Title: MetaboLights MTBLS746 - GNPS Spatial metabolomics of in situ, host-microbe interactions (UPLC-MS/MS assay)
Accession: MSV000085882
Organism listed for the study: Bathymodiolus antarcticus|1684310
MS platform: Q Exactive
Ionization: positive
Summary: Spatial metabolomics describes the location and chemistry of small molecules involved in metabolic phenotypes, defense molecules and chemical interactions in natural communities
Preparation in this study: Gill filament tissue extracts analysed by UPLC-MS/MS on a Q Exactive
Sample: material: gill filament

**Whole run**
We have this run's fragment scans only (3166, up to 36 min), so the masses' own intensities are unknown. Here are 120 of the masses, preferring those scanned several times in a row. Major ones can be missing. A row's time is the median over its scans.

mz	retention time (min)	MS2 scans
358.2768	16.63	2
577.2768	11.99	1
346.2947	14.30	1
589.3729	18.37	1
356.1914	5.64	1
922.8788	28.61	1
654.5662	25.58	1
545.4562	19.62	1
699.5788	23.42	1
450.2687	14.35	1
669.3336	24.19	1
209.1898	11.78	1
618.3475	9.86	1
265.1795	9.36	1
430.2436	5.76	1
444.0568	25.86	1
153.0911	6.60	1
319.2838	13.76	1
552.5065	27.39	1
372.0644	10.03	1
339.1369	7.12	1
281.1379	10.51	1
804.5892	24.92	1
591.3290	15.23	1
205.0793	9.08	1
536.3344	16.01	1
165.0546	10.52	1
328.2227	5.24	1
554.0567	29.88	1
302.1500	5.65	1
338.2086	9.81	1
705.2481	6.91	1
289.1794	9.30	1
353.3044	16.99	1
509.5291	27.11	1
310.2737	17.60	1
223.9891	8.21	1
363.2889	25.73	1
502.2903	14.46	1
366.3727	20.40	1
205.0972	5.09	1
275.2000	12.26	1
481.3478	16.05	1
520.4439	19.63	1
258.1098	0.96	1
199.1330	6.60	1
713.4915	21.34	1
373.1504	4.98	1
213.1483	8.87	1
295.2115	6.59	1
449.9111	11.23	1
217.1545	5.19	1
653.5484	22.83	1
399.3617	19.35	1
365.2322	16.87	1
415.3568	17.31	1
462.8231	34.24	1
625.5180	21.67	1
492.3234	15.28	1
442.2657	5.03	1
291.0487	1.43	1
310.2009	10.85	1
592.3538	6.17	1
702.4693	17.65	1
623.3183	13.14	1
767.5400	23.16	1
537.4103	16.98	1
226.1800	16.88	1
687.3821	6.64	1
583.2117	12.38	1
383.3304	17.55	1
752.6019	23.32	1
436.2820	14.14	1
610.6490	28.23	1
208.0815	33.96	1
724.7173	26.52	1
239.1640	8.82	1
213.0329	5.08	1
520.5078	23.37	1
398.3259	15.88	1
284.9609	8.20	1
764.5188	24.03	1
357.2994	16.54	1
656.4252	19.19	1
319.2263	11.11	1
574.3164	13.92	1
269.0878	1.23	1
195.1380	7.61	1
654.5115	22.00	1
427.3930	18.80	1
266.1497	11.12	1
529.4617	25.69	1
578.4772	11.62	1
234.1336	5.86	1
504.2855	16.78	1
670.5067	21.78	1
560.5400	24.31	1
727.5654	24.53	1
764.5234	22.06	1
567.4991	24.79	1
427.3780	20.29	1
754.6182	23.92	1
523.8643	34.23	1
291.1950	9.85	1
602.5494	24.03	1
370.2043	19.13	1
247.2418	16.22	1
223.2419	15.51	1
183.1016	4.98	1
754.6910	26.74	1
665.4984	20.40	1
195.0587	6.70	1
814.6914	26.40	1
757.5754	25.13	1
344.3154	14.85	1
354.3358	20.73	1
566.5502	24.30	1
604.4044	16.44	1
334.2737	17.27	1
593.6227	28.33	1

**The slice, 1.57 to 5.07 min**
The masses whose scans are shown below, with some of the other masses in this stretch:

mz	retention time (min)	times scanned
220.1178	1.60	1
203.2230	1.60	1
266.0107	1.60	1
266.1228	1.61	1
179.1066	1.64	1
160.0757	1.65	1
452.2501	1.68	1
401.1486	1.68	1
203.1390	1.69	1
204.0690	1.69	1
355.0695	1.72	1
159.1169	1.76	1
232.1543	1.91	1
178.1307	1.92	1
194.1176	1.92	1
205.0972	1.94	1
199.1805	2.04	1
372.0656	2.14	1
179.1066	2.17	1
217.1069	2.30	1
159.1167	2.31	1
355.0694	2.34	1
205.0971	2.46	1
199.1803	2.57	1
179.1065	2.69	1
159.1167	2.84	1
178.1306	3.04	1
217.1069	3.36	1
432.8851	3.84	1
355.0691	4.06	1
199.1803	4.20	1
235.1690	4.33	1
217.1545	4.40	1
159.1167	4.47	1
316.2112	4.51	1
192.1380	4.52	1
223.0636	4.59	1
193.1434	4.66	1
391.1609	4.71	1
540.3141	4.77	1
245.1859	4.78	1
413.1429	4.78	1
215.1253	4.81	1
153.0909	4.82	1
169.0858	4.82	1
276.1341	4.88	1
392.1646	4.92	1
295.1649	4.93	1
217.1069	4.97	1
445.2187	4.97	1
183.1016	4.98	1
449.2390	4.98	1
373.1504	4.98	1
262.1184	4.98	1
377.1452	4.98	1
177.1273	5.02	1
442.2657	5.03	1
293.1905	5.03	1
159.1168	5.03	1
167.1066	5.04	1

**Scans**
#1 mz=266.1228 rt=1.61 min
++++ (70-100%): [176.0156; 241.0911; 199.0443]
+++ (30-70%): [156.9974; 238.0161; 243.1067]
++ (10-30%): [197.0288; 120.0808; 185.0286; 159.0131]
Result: Small ions: 120.0808 C8H10N+. Commonly read as 120.0808 (phenylalanine immonium), though other structures fit.

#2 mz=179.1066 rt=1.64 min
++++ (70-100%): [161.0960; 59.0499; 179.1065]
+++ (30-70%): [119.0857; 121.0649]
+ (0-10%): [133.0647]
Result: Ion formula C11H15O2+; adduct and structure open. (p = 1.00). Likely class: Organooxygen compounds.
Assigned peaks: 59.0499: C3H7O+ | 119.0857: C9H11+ (loss of C2H4O2) | 121.0649: C8H9O+ (loss of C3H6O) | 133.0647: C9H9O+ (loss of C2H6O) | 161.0960: C11H13O+ (loss of H2O) | 179.1065: precursor

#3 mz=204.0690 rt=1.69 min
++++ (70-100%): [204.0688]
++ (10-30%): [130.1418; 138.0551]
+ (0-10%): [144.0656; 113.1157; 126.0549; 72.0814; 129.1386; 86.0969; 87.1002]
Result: Small ions: 144.0656 C6H10NO3+, 126.0549 C6H8NO2+, 86.0969 C5H12N+, 72.0814 C4H10N+. Commonly read as 86.0969 (leucine or isoleucine immonium), though other structures fit.

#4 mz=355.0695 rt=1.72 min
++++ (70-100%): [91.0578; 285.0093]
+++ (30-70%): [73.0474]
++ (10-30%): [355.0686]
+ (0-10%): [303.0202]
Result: Likely siloxane background ion. (p = 0.95)

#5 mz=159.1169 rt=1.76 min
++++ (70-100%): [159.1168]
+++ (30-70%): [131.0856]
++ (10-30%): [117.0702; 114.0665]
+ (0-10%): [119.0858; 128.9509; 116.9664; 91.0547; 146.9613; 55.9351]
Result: Ion formula C12H15+; adduct and structure open. (p = 0.97).
Assigned peaks: 91.0547: C7H7+ (loss of C5H8) | 117.0702: C9H9+ (loss of C3H6) | 119.0858: C9H11+ (loss of C3H4) | 131.0856: C10H11+ (loss of C2H4) | 159.1168: precursor

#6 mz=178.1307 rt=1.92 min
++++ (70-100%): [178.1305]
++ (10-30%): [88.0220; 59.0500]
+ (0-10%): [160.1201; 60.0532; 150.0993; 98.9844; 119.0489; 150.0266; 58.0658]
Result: Ion formula probably C12H17O+. The selected precursor is its M+1 isotope peak.

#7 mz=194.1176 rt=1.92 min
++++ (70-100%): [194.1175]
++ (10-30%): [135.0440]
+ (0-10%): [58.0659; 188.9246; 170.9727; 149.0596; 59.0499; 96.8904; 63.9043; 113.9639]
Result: C11H16NO2+; most likely C11H15NO2 as [M+H]+. No structure assigned. This scan alone may not settle the call. (p = 0.91).
Assigned peaks: 58.0659: C3H8N+ | 59.0499: C3H7O+ | 135.0440: C8H7O2+ (loss of C3H9N) | 149.0596: C9H9O2+ (loss of C2H7N) | 194.1175: precursor
Chance of each structure for C11H15NO2 [M+H]+: 1,3-Benzodioxolylbutanamine, CCC(N)Cc1ccc2c(c1)OCO2, p=0.10 | not listed, p=0.90

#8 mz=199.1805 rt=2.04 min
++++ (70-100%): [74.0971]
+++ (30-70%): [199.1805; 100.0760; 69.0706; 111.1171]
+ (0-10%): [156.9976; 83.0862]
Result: C11H23N2O+; most likely C11H22N2O as [M+H]+. No structure assigned. (p = 0.93).
Assigned peaks: 69.0706: C5H9+ | 74.0971: C4H12N+ | 83.0862: C6H11+ | 100.0760: C5H10NO+ (loss of C6H13N) | 111.1171: C8H15+ (loss of C3H8N2O) | 199.1805: precursor
Chance of each structure for C11H22N2O [M+H]+: 3-cyclohexyl-1,1-diethylurea, CCN(CC)C(=O)NC1CCCCC1, p=0.16 | not listed, p=0.84

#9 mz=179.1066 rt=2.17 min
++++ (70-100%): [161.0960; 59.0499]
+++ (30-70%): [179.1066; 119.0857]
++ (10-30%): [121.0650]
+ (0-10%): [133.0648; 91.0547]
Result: C11H15O2+; most likely C11H14O2 as [M+H]+. No structure assigned. (p = 0.96).
Assigned peaks: 59.0499: C3H7O+ | 91.0547: C7H7+ (loss of C4H8O2) | 119.0857: C9H11+ (loss of C2H4O2) | 121.0650: C8H9O+ (loss of C3H6O) | 133.0648: C9H9O+ (loss of C2H6O) | 161.0960: C11H13O+ (loss of H2O) | 179.1066: precursor
Chance of each structure for C11H14O2 [M+H]+: 1-[4-(2-hydroxypropan-2-yl)phenyl]ethanone, CC(=O)c1ccc(C(C)(C)O)cc1, p=0.31 | 1-[3-(2-hydroxypropan-2-yl)phenyl]ethanone, CC(=O)c1cccc(C(C)(C)O)c1, p=0.08 | not listed, p=0.61

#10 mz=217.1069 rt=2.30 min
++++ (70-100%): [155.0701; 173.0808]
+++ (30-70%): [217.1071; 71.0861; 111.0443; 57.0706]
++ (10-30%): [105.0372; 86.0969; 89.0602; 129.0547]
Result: Formula only (level 4): ion C10H17O5+; adduct uncertain.
Assigned peaks: 57.0706: C4H9+ | 71.0861: C5H11+ | 89.0602: C4H9O2+ | 111.0443: C6H7O2+ | 129.0547: C6H9O3+ (loss of C4H8O2) | 155.0701: C8H11O3+ (loss of C2H6O2) | 173.0808: C8H13O4+ (loss of C2H4O) | 217.1071: precursor

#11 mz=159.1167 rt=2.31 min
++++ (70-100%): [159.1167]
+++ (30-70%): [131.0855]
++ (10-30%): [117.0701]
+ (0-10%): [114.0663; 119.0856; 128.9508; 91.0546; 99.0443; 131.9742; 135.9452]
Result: Ion formula C12H15+; adduct and structure open. (p = 0.97).
Assigned peaks: 91.0546: C7H7+ (loss of C5H8) | 117.0701: C9H9+ (loss of C3H6) | 119.0856: C9H11+ (loss of C3H4) | 131.0855: C10H11+ (loss of C2H4) | 159.1167: precursor

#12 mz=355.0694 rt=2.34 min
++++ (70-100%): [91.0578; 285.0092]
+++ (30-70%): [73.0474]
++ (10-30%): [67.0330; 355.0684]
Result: Likely siloxane background ion. (p = 0.95)

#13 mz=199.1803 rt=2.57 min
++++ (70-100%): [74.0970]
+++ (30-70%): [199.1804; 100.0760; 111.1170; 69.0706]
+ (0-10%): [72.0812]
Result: C11H23N2O+; most likely C11H22N2O as [M+H]+. No structure assigned. (p = 0.78).
Assigned peaks: 69.0706: C5H9+ | 72.0812: C4H10N+ | 74.0970: C4H12N+ | 100.0760: C5H10NO+ (loss of C6H13N) | 111.1170: C8H15+ (loss of C3H8N2O) | 199.1804: precursor
Chance of each structure for C11H22N2O [M+H]+: 3-cyclohexyl-1,1-diethylurea, CCN(CC)C(=O)NC1CCCCC1, p=0.15 | not listed, p=0.85

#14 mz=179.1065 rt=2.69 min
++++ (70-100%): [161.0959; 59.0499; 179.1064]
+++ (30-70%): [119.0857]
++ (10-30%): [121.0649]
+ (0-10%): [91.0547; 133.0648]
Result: Ion formula C11H15O2+; adduct and structure open. (p = 1.00).
Assigned peaks: 59.0499: C3H7O+ | 91.0547: C7H7+ (loss of C4H8O2) | 119.0857: C9H11+ (loss of C2H4O2) | 121.0649: C8H9O+ (loss of C3H6O) | 133.0648: C9H9O+ (loss of C2H6O) | 161.0959: C11H13O+ (loss of H2O) | 179.1064: precursor

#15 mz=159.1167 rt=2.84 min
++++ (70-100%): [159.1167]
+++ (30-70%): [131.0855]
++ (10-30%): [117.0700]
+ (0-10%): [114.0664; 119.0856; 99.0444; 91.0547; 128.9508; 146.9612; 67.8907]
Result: Ion formula C12H15+; adduct and structure open. (p = 0.97).
Assigned peaks: 91.0547: C7H7+ (loss of C5H8) | 117.0700: C9H9+ (loss of C3H6) | 119.0856: C9H11+ (loss of C3H4) | 131.0855: C10H11+ (loss of C2H4) | 159.1167: precursor

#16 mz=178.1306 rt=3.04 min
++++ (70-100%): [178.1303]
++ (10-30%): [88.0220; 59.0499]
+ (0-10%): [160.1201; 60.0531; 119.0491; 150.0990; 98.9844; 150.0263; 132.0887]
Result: Mass differences fit H2O to 160.1201, C2H4 to 150.0990.

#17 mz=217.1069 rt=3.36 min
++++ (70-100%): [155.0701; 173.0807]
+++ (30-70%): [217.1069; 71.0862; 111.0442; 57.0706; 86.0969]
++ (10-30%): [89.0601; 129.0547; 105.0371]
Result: Small ions: 155.0701 C8H11O3+, 129.0547 C6H9O3+, 111.0442 C6H7O2+, 89.0601 C4H9O2+, 86.0969 C5H12N+, 71.0862 C5H11+. Commonly read as 89.0601 (polyethylene glycol unit), 86.0969 (leucine or isoleucine immonium), though other structures fit.

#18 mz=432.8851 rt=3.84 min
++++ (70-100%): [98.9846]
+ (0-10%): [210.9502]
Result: Likely inorganic or metal-containing ion. (p = 0.80)

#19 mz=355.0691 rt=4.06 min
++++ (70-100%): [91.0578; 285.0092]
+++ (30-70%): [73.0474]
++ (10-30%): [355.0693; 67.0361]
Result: Likely siloxane background ion. (p = 0.95)

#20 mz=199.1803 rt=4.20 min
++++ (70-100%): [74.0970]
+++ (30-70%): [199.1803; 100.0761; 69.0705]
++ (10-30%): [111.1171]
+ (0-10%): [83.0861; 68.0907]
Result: C11H23N2O+; most likely C11H22N2O as [M+H]+. No structure assigned. (p = 0.93).
Assigned peaks: 69.0705: C5H9+ | 74.0970: C4H12N+ | 83.0861: C6H11+ | 100.0761: C5H10NO+ (loss of C6H13N) | 111.1171: C8H15+ (loss of C3H8N2O) | 199.1803: precursor
Chance of each structure for C11H22N2O [M+H]+: 3-cyclohexyl-1,1-diethylurea, CCN(CC)C(=O)NC1CCCCC1, p=0.16 | not listed, p=0.84

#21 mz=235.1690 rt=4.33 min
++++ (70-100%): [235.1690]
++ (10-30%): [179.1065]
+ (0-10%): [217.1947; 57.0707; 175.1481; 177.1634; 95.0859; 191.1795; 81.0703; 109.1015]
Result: C15H23O2+; most likely C15H22O2 as [M+H]+. No structure assigned. (p = 0.93).
Assigned peaks: 57.0707: C4H9+ | 81.0703: C6H9+ | 95.0859: C7H11+ | 109.1015: C8H13+ | 175.1481: C13H19+ (loss of C2H4O2) | 177.1634: C13H21+ (loss of C2H2O2) | 179.1065: C11H15O2+ (loss of C4H8) | 191.1795: C14H23+ (loss of CO2) | 235.1690: precursor
Chance of each structure for C15H22O2 [M+H]+: 3,5-Ditert-butyl-4-hydroxybenzaldehyde, CC(C)(C)c1cc(C=O)cc(C(C)(C)C)c1O, p=0.21 | 3,5-Di-tert-butylsalicylaldehyde, CC(C)(C)c1cc(C=O)c(O)c(C(C)(C)C)c1, p=0.13 | 3,5-Di-tert-butylbenzoic acid, CC(C)(C)c1cc(C(=O)O)cc(C(C)(C)C)c1, p=0.04 | not listed, p=0.62

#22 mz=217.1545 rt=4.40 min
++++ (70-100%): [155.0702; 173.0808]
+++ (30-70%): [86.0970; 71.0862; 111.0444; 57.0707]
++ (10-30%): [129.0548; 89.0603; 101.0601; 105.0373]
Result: Ion formula probably C10H21N2O3+. The call may need more than this one scan. (p = 0.82).
Assigned peaks: 57.0707: C4H9+ | 71.0862: C5H11+ | 86.0970: C5H12N+ | 89.0603: C4H9O2+ | 101.0601: C5H9O2+ | 111.0444: C6H7O2+ | 129.0548: C6H9O3+ (loss of C4H12N2)

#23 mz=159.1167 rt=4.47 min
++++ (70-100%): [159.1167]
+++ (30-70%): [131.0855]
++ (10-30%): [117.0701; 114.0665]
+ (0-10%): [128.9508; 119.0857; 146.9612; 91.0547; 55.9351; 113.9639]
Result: Ion formula C12H15+; adduct and structure open. (p = 0.97).
Assigned peaks: 91.0547: C7H7+ (loss of C5H8) | 117.0701: C9H9+ (loss of C3H6) | 119.0857: C9H11+ (loss of C3H4) | 131.0855: C10H11+ (loss of C2H4) | 159.1167: precursor

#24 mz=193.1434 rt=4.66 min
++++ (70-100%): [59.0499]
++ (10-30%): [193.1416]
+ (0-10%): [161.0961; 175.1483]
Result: C9H21O4+; most likely C9H20O4 as [M+H]+. No structure assigned. (p = 0.95). Likely class: Organooxygen compounds.
Assigned peaks: 59.0499: C3H7O+ | 193.1416: precursor
Chance of each structure for C9H20O4 [M+H]+: 2-[2-(2-hydroxypropoxy)propoxy]propan-1-ol, CC(O)COC(C)COC(C)CO, p=0.22 | 3-[3-(3-hydroxypropoxy)propoxy]propan-1-ol, OCCCOCCCOCCCO, p=0.08 | 1-[2-(2-hydroxypropoxy)propoxy]propan-2-ol, CC(O)COCC(C)OCC(C)O, p=0.03 | not listed, p=0.67

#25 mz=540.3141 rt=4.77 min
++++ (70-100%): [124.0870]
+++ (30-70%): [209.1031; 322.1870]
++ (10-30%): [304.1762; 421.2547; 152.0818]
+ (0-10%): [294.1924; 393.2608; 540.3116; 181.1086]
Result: C24H42N7O7+; most likely C24H41N7O7 as [M+H]+. No structure assigned. (p = 0.89).
Assigned peaks: 124.0870: C6H10N3+ | 152.0818: C7H10N3O+ | 181.1086: C8H13N4O+ | 304.1762: C14H26NO6+ | 322.1870: C14H28NO7+ | 540.3116: precursor

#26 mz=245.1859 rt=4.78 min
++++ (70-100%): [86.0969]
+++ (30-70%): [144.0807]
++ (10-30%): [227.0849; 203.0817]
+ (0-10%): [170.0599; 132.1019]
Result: Small ions: 86.0969 C5H12N+. Commonly read as 86.0969 (leucine or isoleucine immonium), though other structures fit. Ranked ion formulas (unconfirmed): C12H25N2O3+ 0.34.

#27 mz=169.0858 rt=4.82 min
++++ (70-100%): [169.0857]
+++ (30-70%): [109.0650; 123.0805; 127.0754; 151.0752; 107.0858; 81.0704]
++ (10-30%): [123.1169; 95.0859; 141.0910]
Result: Ion formula C9H13O3+; adduct and structure open. (p = 1.00).
Assigned peaks: 81.0704: C6H9+ (loss of C3H4O3) | 95.0859: C7H11+ (loss of C2H2O3) | 107.0858: C8H11+ (loss of CH2O3) | 109.0650: C7H9O+ (loss of C2H4O2) | 123.0805: C8H11O+ (loss of CH2O2) | 127.0754: C7H11O2+ (loss of C2H2O) | 141.0910: C8H13O2+ (loss of CO) | 151.0752: C9H11O2+ (loss of H2O) | 169.0857: precursor
Chance of each structure for C9H12O3 [M+H]+: 3-methyl-2-(3-oxobutyl)-2H-furan-5-one, CC(=O)CCC1OC(=O)C=C1C, p=0.18 | Epoxyoxophorone, CC1(C)CC(=O)C2OC2(C)C1=O, p=0.04 | 2-(3-oxobutyl)cyclopentane-1,3-dione, CC(=O)CCC1C(=O)CCC1=O, p=0.03 | CC(=O)CCC1=C(C)COC1=O (in silico), p=0.03 | not listed, p=0.72

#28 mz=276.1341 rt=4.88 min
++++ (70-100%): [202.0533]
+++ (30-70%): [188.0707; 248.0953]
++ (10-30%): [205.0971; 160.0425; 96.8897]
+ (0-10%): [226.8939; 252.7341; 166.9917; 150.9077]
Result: Ion formula probably C14H18N3O3+. Some main peaks are unassigned, so the spectrum may be mixed.

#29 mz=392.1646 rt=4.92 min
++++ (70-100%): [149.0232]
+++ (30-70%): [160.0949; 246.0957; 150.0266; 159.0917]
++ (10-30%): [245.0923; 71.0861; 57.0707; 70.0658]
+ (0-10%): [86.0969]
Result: Small ions: 159.0917 C10H11N2+, 149.0232 C8H5O3+, 71.0861 C5H11+, 70.0658 C4H8N+. Commonly read as 159.0917 (tryptophan immonium), 149.0232 (phthalate), though other structures fit.

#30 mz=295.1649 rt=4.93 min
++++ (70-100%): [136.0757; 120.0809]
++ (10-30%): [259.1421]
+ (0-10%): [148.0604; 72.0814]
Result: C15H23N2O4+; most likely C15H22N2O4 as [M+H]+. No structure assigned. (p = 0.92).
Assigned peaks: 72.0814: C4H10N+ | 120.0809: C8H10N+ | 136.0757: C8H10NO+ | 148.0604: C5H10NO4+
Chance of each structure for C15H22N2O4 [M+H]+: H-Tyr-Ile-OH, CCC(C)C(NC(=O)C(N)Cc1ccc(O)cc1)C(=O)O, p=0.14 | H-Tyr-Leu-OH, CC(C)CC(NC(=O)C(N)Cc1ccc(O)cc1)C(=O)O, p=0.13 | not listed, p=0.73

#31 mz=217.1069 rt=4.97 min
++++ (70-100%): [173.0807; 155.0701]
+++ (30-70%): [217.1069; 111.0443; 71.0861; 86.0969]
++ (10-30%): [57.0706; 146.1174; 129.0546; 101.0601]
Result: Small ions: 155.0701 C8H11O3+, 129.0546 C6H9O3+, 111.0443 C6H7O2+, 101.0601 C5H9O2+, 86.0969 C5H12N+, 71.0861 C5H11+. Commonly read as 86.0969 (leucine or isoleucine immonium), though other structures fit.

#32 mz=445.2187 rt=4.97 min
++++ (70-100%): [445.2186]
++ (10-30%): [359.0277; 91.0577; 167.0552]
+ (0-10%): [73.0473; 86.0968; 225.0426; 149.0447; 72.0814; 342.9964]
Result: Likely siloxane background ion. (p = 0.95)

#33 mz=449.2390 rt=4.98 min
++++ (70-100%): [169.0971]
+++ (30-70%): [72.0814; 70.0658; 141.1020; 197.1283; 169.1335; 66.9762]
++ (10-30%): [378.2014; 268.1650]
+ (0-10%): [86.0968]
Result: C22H33N4O6+; most likely C22H32N4O6 as [M+H]+. No structure assigned. (p = 0.99). Likely class: Polypeptides.
Assigned peaks: 70.0658: C4H8N+ | 72.0814: C4H10N+ | 86.0968: C5H12N+ | 141.1020: C7H13N2O+ | 169.0971: C8H13N2O2+ | 169.1335: C9H17N2O+ | 197.1283: C10H17N2O2+
Chance of each structure for C22H32N4O6 [M+H]+: CC(N)C(=O)N1CCCC1C(=O)NC(C(=O)NC(Cc1ccc(O)cc1)C(=O)O)C(C)C (in silico), p=0.21 | not listed, p=0.79

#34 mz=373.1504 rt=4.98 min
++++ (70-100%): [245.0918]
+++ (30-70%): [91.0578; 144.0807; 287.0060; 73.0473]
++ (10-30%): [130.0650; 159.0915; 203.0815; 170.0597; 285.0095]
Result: Ion formula probably C18H21N4O5+. (p = 0.62).
Assigned peaks: 130.0650: C9H8N+ | 144.0807: C10H10N+ | 159.0915: C10H11N2+ | 170.0597: C11H8NO+ | 203.0815: C11H11N2O2+ | 245.0918: C13H13N2O3+

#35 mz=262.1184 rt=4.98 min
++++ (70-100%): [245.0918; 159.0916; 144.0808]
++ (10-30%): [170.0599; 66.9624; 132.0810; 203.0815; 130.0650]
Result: C13H16N3O3+; most likely C13H15N3O3 as [M+H]+. No structure assigned. (p = 0.99).
Assigned peaks: 130.0650: C9H8N+ | 132.0810: C9H10N+ | 144.0808: C10H10N+ | 159.0916: C10H11N2+ | 170.0599: C11H8NO+ (loss of C2H8N2O2) | 203.0815: C11H11N2O2+ (loss of C2H5NO) | 245.0918: C13H13N2O3+ (loss of NH3)

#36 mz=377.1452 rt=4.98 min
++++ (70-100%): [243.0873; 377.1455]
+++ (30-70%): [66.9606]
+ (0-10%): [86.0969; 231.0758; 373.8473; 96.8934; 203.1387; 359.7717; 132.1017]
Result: [M+H]+ of C17H20N4O6; probably Riboflavin, Cc1cc2nc3c(=O)[nH]c(=O)nc-3n(CC(O)C(O)C(O)CO)c2cc1C or a near isomer. (p = 0.83).
Assigned peaks: 86.0969: C5H12N+ | 132.1017: C6H14NO2+ | 377.1455: precursor
Chance of each structure for C17H20N4O6 [M+H]+: Riboflavin, Cc1cc2nc3c(=O)[nH]c(=O)nc-3n(CC(O)C(O)C(O)CO)c2cc1C, p=0.42 | Cc1ccc2c(nc3c(=O)[nH]c(=O)nc-3n2CC(O)C(O)C(O)CO)c1C, p=0.10 | not listed, p=0.48

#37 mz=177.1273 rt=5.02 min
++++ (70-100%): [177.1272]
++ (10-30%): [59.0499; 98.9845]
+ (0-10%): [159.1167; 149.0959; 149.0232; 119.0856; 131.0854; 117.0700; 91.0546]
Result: Ion formula C12H17O+; adduct and structure open. (p = 0.98).
Assigned peaks: 59.0499: C3H7O+ | 91.0546: C7H7+ (loss of C5H10O) | 117.0700: C9H9+ (loss of C3H8O) | 119.0856: C9H11+ (loss of C3H6O) | 131.0854: C10H11+ (loss of C2H6O) | 149.0959: C10H13O+ (loss of C2H4) | 159.1167: C12H15+ (loss of H2O) | 177.1272: precursor

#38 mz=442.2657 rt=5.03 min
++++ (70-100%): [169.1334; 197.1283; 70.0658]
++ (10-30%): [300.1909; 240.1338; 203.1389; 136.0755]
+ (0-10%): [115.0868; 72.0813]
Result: C20H36N5O6+; most likely C20H35N5O6 as [M+H]+. No structure assigned. (p = 0.97).
Assigned peaks: 70.0658: C4H8N+ | 72.0813: C4H10N+ | 115.0868: C5H11N2O+ | 136.0755: C8H10NO+ | 169.1334: C9H17N2O+ | 197.1283: C10H17N2O2+ | 203.1389: C9H19N2O3+ | 240.1338: C11H18N3O3+

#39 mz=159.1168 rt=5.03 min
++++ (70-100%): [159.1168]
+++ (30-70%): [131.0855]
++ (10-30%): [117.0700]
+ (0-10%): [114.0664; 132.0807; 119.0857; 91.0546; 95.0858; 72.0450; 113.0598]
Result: Ion formula C12H15+; adduct and structure open. (p = 0.97).
Assigned peaks: 91.0546: C7H7+ (loss of C5H8) | 95.0858: C7H11+ (loss of C5H4) | 117.0700: C9H9+ (loss of C3H6) | 119.0857: C9H11+ (loss of C3H4) | 131.0855: C10H11+ (loss of C2H4) | 159.1168: precursor

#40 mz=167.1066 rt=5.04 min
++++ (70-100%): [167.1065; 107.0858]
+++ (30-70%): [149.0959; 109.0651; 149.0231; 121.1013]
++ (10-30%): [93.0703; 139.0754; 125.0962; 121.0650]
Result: Ion formula C10H15O2+; adduct and structure open. (p = 1.00).
Assigned peaks: 93.0703: C7H9+ (loss of C3H6O2) | 107.0858: C8H11+ (loss of C2H4O2) | 109.0651: C7H9O+ (loss of C3H6O) | 121.0650: C8H9O+ (loss of C2H6O) | 121.1013: C9H13+ (loss of CH2O2) | 125.0962: C8H13O+ (loss of C2H2O) | 139.0754: C8H11O2+ (loss of C2H4) | 149.0959: C10H13O+ (loss of H2O) | 167.1065: precursor

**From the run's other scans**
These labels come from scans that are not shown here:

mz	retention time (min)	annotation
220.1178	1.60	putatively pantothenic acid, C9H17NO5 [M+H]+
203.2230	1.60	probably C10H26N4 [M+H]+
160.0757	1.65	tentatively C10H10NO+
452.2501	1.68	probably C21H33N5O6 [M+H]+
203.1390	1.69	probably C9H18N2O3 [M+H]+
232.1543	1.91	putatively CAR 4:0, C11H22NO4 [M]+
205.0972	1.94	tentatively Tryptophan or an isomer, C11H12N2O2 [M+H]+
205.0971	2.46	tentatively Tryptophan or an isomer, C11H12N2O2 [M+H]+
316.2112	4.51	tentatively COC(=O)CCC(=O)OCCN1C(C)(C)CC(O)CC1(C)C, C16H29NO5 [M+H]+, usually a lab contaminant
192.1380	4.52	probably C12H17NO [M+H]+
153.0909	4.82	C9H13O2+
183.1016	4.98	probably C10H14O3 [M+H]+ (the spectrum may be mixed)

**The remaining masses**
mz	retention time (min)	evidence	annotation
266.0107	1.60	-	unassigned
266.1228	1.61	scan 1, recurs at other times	unassigned (perhaps background, or a peak's tail)
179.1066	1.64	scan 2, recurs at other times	C11H15O2+ (perhaps background, or a peak's tail)
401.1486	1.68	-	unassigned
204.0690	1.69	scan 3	unassigned
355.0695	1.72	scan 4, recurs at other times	probably a siloxane background ion (perhaps background, or a peak's tail)
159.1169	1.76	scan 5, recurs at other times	C12H15+ (perhaps background, or a peak's tail)
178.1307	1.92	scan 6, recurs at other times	perhaps an isotope peak of C12H17O+ (perhaps background, or a peak's tail)
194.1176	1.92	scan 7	probably C11H15NO2 [M+H]+
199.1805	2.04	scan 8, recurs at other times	probably C11H22N2O [M+H]+ (perhaps background, or a peak's tail)
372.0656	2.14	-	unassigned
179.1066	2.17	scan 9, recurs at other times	probably C11H14O2 [M+H]+ (perhaps background, or a peak's tail)
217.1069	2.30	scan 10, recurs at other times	C10H17O5+ (perhaps background, or a peak's tail)
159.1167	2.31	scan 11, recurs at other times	C12H15+ (perhaps background, or a peak's tail)
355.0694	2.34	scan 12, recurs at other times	probably a siloxane background ion (perhaps background, or a peak's tail)
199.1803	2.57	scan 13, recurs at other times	probably C11H22N2O [M+H]+ (perhaps background, or a peak's tail)
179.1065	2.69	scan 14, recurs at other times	C11H15O2+ (perhaps background, or a peak's tail)
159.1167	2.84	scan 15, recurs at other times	C12H15+ (perhaps background, or a peak's tail)
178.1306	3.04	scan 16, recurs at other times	unassigned (perhaps background, or a peak's tail)
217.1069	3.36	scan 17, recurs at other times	unassigned (perhaps background, or a peak's tail)
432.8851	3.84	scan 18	probably an inorganic or metal-containing ion
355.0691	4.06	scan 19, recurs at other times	probably a siloxane background ion (perhaps background, or a peak's tail)
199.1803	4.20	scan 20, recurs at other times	probably C11H22N2O [M+H]+ (perhaps background, or a peak's tail)
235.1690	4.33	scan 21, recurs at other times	probably C15H22O2 [M+H]+ (perhaps background, or a peak's tail)
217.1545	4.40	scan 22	tentatively C10H21N2O3+
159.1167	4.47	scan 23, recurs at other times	C12H15+ (perhaps background, or a peak's tail)
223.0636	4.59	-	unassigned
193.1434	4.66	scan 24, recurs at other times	probably C9H20O4 [M+H]+ (perhaps background, or a peak's tail)
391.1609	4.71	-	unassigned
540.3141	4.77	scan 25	probably C24H41N7O7 [M+H]+
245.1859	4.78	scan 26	unassigned
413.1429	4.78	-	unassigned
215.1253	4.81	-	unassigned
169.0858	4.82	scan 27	C9H13O3+
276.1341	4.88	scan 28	tentatively C14H18N3O3+ (the spectrum may be mixed)
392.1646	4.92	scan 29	unassigned
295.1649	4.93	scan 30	probably C15H22N2O4 [M+H]+
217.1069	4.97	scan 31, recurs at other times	unassigned (perhaps background, or a peak's tail)
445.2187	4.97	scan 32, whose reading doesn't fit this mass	unassigned
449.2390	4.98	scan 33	probably C22H32N4O6 [M+H]+
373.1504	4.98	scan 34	tentatively C18H21N4O5+
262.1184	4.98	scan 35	probably C13H15N3O3 [M+H]+
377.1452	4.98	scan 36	likely Riboflavin or an isomer, C17H20N4O6 [M+H]+
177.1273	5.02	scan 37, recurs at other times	C12H17O+ (perhaps background, or a peak's tail)
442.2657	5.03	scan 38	probably C20H35N5O6 [M+H]+
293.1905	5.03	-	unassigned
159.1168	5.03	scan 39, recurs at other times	C12H15+ (perhaps background, or a peak's tail)
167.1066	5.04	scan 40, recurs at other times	C10H15O2+ (perhaps background, or a peak's tail)